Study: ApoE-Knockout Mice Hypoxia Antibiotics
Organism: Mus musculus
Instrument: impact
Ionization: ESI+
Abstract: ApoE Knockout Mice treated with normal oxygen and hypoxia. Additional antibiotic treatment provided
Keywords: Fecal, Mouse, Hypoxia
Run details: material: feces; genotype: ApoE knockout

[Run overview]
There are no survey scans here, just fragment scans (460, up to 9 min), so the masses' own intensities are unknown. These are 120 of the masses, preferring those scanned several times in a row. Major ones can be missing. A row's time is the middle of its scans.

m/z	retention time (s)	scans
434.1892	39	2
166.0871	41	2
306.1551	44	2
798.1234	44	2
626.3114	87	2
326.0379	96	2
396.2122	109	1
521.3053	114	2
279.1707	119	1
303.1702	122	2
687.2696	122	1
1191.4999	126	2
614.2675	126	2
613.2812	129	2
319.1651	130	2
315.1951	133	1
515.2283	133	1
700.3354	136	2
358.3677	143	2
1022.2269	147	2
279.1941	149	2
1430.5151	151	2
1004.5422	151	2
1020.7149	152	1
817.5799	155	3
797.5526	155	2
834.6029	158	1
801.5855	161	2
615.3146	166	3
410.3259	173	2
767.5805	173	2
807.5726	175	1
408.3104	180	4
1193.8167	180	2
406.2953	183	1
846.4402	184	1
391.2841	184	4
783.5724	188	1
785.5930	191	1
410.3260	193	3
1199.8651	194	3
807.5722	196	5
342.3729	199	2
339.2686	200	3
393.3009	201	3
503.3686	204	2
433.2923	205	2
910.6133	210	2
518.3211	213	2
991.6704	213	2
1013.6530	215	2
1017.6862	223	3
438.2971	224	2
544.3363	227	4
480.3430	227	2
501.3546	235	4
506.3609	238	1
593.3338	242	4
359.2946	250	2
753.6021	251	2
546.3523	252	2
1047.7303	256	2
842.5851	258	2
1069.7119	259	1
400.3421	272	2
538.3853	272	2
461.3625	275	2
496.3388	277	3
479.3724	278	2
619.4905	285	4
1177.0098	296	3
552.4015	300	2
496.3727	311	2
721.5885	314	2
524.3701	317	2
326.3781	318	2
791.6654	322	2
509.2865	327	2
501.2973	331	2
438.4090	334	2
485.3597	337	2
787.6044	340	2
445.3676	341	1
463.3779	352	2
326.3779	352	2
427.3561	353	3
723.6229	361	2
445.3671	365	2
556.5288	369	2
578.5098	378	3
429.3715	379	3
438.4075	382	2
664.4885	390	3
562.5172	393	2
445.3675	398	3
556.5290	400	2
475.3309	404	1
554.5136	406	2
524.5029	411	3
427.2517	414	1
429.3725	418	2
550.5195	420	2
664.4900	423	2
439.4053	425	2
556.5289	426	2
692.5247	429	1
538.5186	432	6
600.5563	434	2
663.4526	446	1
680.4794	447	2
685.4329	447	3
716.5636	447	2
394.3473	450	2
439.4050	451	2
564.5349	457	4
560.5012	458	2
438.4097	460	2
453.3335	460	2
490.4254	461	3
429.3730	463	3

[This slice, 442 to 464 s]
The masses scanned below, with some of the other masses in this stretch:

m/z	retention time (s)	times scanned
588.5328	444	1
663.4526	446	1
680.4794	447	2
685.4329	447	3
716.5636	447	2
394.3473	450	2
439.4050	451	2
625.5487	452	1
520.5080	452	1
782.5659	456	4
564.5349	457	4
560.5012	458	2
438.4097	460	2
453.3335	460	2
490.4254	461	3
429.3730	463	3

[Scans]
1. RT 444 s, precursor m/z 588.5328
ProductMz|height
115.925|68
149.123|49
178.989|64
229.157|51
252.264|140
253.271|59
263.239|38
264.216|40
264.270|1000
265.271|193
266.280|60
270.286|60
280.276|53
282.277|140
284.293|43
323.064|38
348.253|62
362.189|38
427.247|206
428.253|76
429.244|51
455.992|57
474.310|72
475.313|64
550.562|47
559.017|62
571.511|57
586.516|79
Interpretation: Likely the lipid Cer 38:4;O2 (C38H69NO3, [M+H]+).
Assigned peaks:
- 571.511 = C38H67O3+ (NH3 lost)
- 348.253 = C21H34NO3+
- 284.293 = C18H38NO+
- 264.270 = C18H34N+

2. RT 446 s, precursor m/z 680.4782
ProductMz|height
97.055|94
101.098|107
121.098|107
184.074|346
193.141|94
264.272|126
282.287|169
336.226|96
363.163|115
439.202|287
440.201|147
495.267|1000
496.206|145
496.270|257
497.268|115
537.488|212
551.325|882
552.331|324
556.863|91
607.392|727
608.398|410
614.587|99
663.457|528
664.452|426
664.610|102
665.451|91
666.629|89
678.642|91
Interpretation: Ion formula probably C42H67NO4P+. Class: Organic phosphoric acids and derivatives.
Assigned peaks:
- 664.452 = C41H63NO4P+ (CH4 lost)
- 663.457 = C42H64O4P+ (NH3 lost)
- 608.398 = C38H57O4P+•
- 607.392 = C38H56O4P+ (C4H11N lost)
- 497.268 = C29H40NO4P+•
- 495.267 = C30H40O4P+
- 440.201 = C25H31NO4P+
- 439.202 = C26H32O4P+
- 184.074 = C5H15NO4P+

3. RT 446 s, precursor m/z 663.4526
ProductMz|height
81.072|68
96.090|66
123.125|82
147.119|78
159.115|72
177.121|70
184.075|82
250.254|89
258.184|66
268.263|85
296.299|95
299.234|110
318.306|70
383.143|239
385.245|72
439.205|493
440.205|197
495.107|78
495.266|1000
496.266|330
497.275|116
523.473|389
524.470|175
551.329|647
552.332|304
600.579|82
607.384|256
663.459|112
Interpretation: C42H64O4P+; most likely C42H63O4P as [M+H]+. No structure assigned. This scan alone may not settle the call.
Assigned peaks:
- 663.459 = C42H64O4P+ (precursor)
- 551.329 = C34H48O4P+
- 495.266 = C30H40O4P+
- 439.205 = C26H32O4P+
- 383.143 = C22H24O4P+
Chance of each structure for C42H63O4P [M+H]+:
- Tris(2,4-di-tert-butylphenyl)phosphate, CC(C)(C)c1ccc(OP(=O)(Oc2ccc(C(C)(C)C)cc2C(C)(C)C)Oc2ccc(C(C)(C)C)cc2C(C)(C)C)c(C(C)(C)C)c1 0.19
- tris(2,6-ditert-butylphenyl) phosphate, CC(C)(C)c1cccc(C(C)(C)C)c1OP(=O)(Oc1c(C(C)(C)C)cccc1C(C)(C)C)Oc1c(C(C)(C)C)cccc1C(C)(C)C 0.04
- tris(2,5-ditert-butylphenyl) phosphate, CC(C)(C)c1ccc(C(C)(C)C)c(OP(=O)(Oc2cc(C(C)(C)C)ccc2C(C)(C)C)Oc2cc(C(C)(C)C)ccc2C(C)(C)C)c1 0.04
- none of these 0.73

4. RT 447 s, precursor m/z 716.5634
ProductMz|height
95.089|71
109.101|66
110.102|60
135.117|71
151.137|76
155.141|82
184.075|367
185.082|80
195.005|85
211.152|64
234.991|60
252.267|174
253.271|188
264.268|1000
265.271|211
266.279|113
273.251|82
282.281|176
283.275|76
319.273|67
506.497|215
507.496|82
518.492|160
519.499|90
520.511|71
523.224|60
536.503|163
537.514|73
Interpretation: Precursor loses C6H12O6 to 536.503. By mass alone: 135.117 C10H15+, 109.101 C8H13+. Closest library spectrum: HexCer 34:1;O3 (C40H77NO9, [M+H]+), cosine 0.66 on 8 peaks; too weak to name it.

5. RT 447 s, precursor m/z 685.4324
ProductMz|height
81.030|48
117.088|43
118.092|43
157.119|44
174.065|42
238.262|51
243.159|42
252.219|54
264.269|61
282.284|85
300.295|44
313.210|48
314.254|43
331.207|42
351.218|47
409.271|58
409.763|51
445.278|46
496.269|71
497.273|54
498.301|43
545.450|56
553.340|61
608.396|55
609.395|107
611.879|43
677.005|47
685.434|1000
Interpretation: Elutes with scan 3, and the two masses fit one molecule, C42H63O4P, as [M+H]+ there and [M+Na]+ here. So this ion is probably C42H63NaO4P+.

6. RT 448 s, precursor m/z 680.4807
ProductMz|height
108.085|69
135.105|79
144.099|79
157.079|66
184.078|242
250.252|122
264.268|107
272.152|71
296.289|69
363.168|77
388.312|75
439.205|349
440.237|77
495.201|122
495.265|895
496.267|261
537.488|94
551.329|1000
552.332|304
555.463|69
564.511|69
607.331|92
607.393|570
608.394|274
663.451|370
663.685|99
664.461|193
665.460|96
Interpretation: Comes out with scan 3, and the two masses fit one molecule, C42H63O4P, as [M+H]+ there and [M+NH4]+ here. Tentatively Tris(2,4-di-tert-butylphenyl)phosphate, CC(C)(C)c1ccc(OP(=O)(Oc2ccc(C(C)(C)C)cc2C(C)(C)C)Oc2ccc(C(C)(C)C)cc2C(C)(C)C)c(C(C)(C)C)c1 (C42H63O4P, [M+NH4]+). Class: Organic phosphoric acids and derivatives.
Assigned peaks:
- 664.461 = C42H65O4P+•
- 663.451 = C42H64O4P+ (NH3 lost)
- 607.393 = C38H56O4P+ (C4H11N lost)
- 551.329 = C34H48O4P+
- 495.265 = C30H40O4P+
- 440.237 = C26H35NO3P+
- 439.205 = C26H32O4P+
- 264.268 = C18H34N+
- 250.252 = C17H32N+
Chance of each structure for C42H63O4P [M+NH4]+:
- Tris(2,4-di-tert-butylphenyl)phosphate, CC(C)(C)c1ccc(OP(=O)(Oc2ccc(C(C)(C)C)cc2C(C)(C)C)Oc2ccc(C(C)(C)C)cc2C(C)(C)C)c(C(C)(C)C)c1 0.54
- none of these 0.46

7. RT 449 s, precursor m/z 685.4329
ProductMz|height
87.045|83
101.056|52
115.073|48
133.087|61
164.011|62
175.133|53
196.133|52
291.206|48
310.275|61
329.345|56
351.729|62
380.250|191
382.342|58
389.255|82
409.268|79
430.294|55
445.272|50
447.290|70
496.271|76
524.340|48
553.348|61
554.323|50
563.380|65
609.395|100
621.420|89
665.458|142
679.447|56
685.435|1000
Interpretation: Appears at about the same time as scan 6, and the two masses fit one molecule, C42H63O4P, as [M+NH4]+ there and [M+Na]+ here. So this ion is probably C42H63NaO4P+.

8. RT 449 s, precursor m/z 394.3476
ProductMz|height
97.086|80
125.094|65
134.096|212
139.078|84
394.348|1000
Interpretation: [M+H]+ of C28H43N; a weak lead is DODPA, CC(C)(C)CC(C)(C)c1ccc(Nc2ccc(C(C)(C)CC(C)(C)C)cc2)cc1 or something close to it.

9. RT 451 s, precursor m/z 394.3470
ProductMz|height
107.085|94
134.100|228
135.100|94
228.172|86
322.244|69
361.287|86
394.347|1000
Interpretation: Ion formula C28H44N+; adduct and structure open. This scan alone may not settle the call.

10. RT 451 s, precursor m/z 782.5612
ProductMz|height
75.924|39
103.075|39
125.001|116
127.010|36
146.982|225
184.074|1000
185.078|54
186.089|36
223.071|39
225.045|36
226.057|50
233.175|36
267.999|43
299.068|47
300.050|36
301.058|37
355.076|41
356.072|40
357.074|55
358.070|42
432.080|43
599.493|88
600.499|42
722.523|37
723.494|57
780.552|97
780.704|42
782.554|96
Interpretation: Ion formula probably C42H82NNaO8P+. This scan alone may not settle the call.
Assigned peaks:
- 723.494 = C39H73NaO8P+ (C3H9N lost)
- 146.982 = C2H5NaO4P+

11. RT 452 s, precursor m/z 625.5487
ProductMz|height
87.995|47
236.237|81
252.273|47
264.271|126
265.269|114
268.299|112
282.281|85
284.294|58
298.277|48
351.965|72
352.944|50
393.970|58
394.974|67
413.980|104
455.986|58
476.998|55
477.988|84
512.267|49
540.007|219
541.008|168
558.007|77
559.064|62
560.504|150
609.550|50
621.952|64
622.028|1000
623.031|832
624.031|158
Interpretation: Ion formula probably C37H73N2O5+. This scan alone may not settle the call. Some main peaks are unassigned, so the spectrum may be mixed.

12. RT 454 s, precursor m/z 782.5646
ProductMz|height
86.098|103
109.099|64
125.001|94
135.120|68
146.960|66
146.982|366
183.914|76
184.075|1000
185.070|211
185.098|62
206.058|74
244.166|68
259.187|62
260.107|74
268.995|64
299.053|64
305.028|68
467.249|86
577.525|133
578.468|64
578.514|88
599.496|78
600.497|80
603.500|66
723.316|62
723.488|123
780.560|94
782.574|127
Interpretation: Likely the lipid PC 36:4 (C44H80NO8P, [M+H]+).
Assigned peaks:
- 782.574 = C44H81NO8P+ (precursor)
- 603.500 = C38H67O5+
- 578.514 = C36H68NO4+
- 578.468 = C35H65NO3P+
- 577.525 = C40H67NO+•
- 260.107 = C18H14NO+
- 206.058 = C7H13NO4P+
- 184.075 = C5H15NO4P+
- 125.001 = C2H6O4P+

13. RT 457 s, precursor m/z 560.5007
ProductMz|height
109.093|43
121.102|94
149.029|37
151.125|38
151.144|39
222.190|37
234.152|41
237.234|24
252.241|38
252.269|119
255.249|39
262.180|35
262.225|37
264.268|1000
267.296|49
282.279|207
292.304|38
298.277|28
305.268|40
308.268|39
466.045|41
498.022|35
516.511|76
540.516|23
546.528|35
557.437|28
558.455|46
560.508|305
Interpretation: Tentatively the lipid Cer 36:4;O2 (C36H65NO3, [M+H]+). This scan alone may not settle the call.
Assigned peaks:
- 560.508 = C36H66NO3+ (precursor)
- 516.511 = C35H66NO+ (CO2 lost)
- 282.279 = C18H36NO+
- 264.268 = C18H34N+
- 252.269 = C17H34N+
- 121.102 = C9H13+

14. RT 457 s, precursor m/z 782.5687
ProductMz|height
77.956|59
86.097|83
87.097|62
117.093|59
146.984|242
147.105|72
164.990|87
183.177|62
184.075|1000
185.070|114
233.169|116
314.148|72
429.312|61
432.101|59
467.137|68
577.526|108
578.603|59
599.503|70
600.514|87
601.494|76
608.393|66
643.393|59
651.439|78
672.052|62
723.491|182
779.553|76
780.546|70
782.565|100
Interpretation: Likely the lipid PC 36:4 (C44H80NO8P, [M+H]+).
Assigned peaks:
- 782.565 = C44H81NO8P+ (precursor)
- 651.439 = C37H64O7P+
- 599.503 = C39H67O4+
- 577.526 = C40H67NO+•
- 429.312 = C24H46O4P+
- 184.075 = C12H10NO+
- 146.984 = C4H4O4P+
- 86.097 = C5H12N+

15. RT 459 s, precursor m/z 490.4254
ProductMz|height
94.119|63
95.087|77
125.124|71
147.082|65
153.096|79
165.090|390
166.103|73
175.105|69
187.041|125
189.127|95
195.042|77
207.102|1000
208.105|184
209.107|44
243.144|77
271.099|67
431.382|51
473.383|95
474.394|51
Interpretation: [M+NH4]+ of C31H52O3: alpha-TOCHOPHERYL ACETATE, CC(=O)Oc1c(C)c(C)c2c(c1C)CCC(C)(CCCC(C)CCCC(C)CCCC(C)C)O2, or an isomer much like it. Class: Prenol lipids. This scan alone may not settle the call.
Assigned peaks:
- 474.394 = C30H52NO3+ (CH4 lost)
- 207.102 = C12H15O3+
- 189.127 = C13H17O+
Chance of each structure for C31H52O3 [M+NH4]+:
- alpha-TOCHOPHERYL ACETATE, CC(=O)Oc1c(C)c(C)c2c(c1C)CCC(C)(CCCC(C)CCCC(C)CCCC(C)C)O2 0.25
- CC(=O)Oc1c(C)c(C)c2c(c1C)CCC(C)(CCCCC(C)CCCC(C)CCC(C)C)O2 0.10
- CCCCCCCCCCCCCCCCC1(C)CCc2c(C)c(OC(C)=O)c(C)c(C)c2O1 0.10
- CCC(CCCC(C)CCCC(C)C)CCC1(C)CCc2c(C)c(OC(C)=O)c(C)c(C)c2O1 0.06
- CCC(C)CCCC(C)CCCC(C)CCC1(C)CCc2c(C)c(OC(C)=O)c(C)c(C)c2O1 0.05
- none of these 0.44

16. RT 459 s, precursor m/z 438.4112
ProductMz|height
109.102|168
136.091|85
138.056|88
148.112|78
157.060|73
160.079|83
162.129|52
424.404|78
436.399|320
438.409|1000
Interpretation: By mass alone: 138.056 C7H8NO2+, 109.102 C8H13+.

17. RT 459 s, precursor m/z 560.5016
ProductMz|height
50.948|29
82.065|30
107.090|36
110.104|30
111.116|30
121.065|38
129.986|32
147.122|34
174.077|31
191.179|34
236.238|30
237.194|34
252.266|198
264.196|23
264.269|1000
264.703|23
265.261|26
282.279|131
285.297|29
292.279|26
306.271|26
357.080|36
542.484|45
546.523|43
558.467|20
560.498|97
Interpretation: Tentatively the lipid Cer 36:4;O2 (C36H65NO3, [M+H]+). This scan alone may not settle the call.
Assigned peaks:
- 560.498 = C36H66NO3+ (precursor)
- 282.279 = C18H36NO+
- 264.269 = C18H34N+

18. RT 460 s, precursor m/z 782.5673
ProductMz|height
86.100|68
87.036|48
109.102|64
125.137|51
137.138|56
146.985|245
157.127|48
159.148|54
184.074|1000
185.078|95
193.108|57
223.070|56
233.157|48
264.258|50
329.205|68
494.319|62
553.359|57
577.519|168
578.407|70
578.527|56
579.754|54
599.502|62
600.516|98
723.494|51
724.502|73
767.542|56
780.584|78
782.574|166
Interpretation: Likely the lipid PC 36:4 (C44H80NO8P, [M+H]+).
Assigned peaks:
- 782.574 = C44H81NO8P+ (precursor)
- 723.494 = C41H72O8P+ (C3H9N lost)
- 599.502 = C39H67O4+
- 577.519 = C37H69O4+
- 193.108 = C8H17O5+
- 184.074 = C5H15NO4P+
- 146.985 = C4H4O4P+
- 109.102 = C8H13+

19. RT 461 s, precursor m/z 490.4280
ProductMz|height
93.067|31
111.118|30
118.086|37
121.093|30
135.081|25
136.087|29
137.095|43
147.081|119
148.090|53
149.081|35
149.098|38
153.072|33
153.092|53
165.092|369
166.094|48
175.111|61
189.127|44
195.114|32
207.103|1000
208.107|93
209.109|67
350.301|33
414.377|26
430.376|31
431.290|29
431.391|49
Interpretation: Ion formula probably C31H56NO3+. This scan alone may not settle the call.
Assigned peaks:
- 431.391 = C29H51O2+ (C2H5NO lost)
- 207.103 = C12H15O3+
- 189.127 = C13H17O+
- 175.111 = C12H15O+
- 165.092 = C10H13O2+
- 153.092 = C9H13O2+
- 147.081 = C10H11O+
Chance of each structure for C31H52O3 [M+NH4]+:
- alpha-TOCHOPHERYL ACETATE, CC(=O)Oc1c(C)c(C)c2c(c1C)CCC(C)(CCCC(C)CCCC(C)CCCC(C)C)O2 0.18
- none of these 0.82

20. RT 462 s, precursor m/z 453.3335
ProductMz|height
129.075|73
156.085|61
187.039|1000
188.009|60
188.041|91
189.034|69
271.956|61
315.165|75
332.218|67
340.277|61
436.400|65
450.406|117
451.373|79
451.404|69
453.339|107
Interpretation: Ion formula probably C28H46NaO3+. This ion alone may not settle the call.

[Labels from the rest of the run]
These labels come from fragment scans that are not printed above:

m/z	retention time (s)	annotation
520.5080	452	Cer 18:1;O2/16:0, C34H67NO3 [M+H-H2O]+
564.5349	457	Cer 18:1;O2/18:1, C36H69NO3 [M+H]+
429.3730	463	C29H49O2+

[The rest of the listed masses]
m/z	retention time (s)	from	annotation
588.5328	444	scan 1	likely Cer 38:4;O2, C38H69NO3 [M+H]+
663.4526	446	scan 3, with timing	probably [M+H]+ of the molecule that gives 680.4794 (tentatively Tris(2,4-di-tert-butylphenyl)phosphate), usually a lab contaminant
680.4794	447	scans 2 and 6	tentatively Tris(2,4-di-tert-butylphenyl)phosphate, C42H63O4P [M+NH4]+, usually a lab contaminant
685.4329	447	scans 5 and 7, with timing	probably [M+Na]+ of the molecule that gives 680.4794 (tentatively Tris(2,4-di-tert-butylphenyl)phosphate), usually a lab contaminant
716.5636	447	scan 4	unknown
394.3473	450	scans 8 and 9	tentatively DODPA or an isomer, C28H43N [M+H]+, usually a lab contaminant
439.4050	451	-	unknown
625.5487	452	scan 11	tentatively C37H73N2O5+ (the spectrum may be mixed)
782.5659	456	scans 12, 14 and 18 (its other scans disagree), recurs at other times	likely PC 36:4, C44H80NO8P [M+H]+ (perhaps background, or a peak's tail)
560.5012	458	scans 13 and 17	tentatively Cer 36:4;O2, C36H65NO3 [M+H]+
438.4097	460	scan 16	unknown
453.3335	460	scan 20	tentatively C28H46NaO3+
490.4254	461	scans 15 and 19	likely alpha-TOCHOPHERYL ACETATE or an isomer, C31H52O3 [M+NH4]+

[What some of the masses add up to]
- At 447 s, 3 masses probably come from one molecule, tentatively Tris(2,4-di-tert-butylphenyl)phosphate (C42H63O4P), usually a lab contaminant: 680.4794 [M+NH4]+, 663.4526 [M+H]+ and 685.4329 [M+Na]+.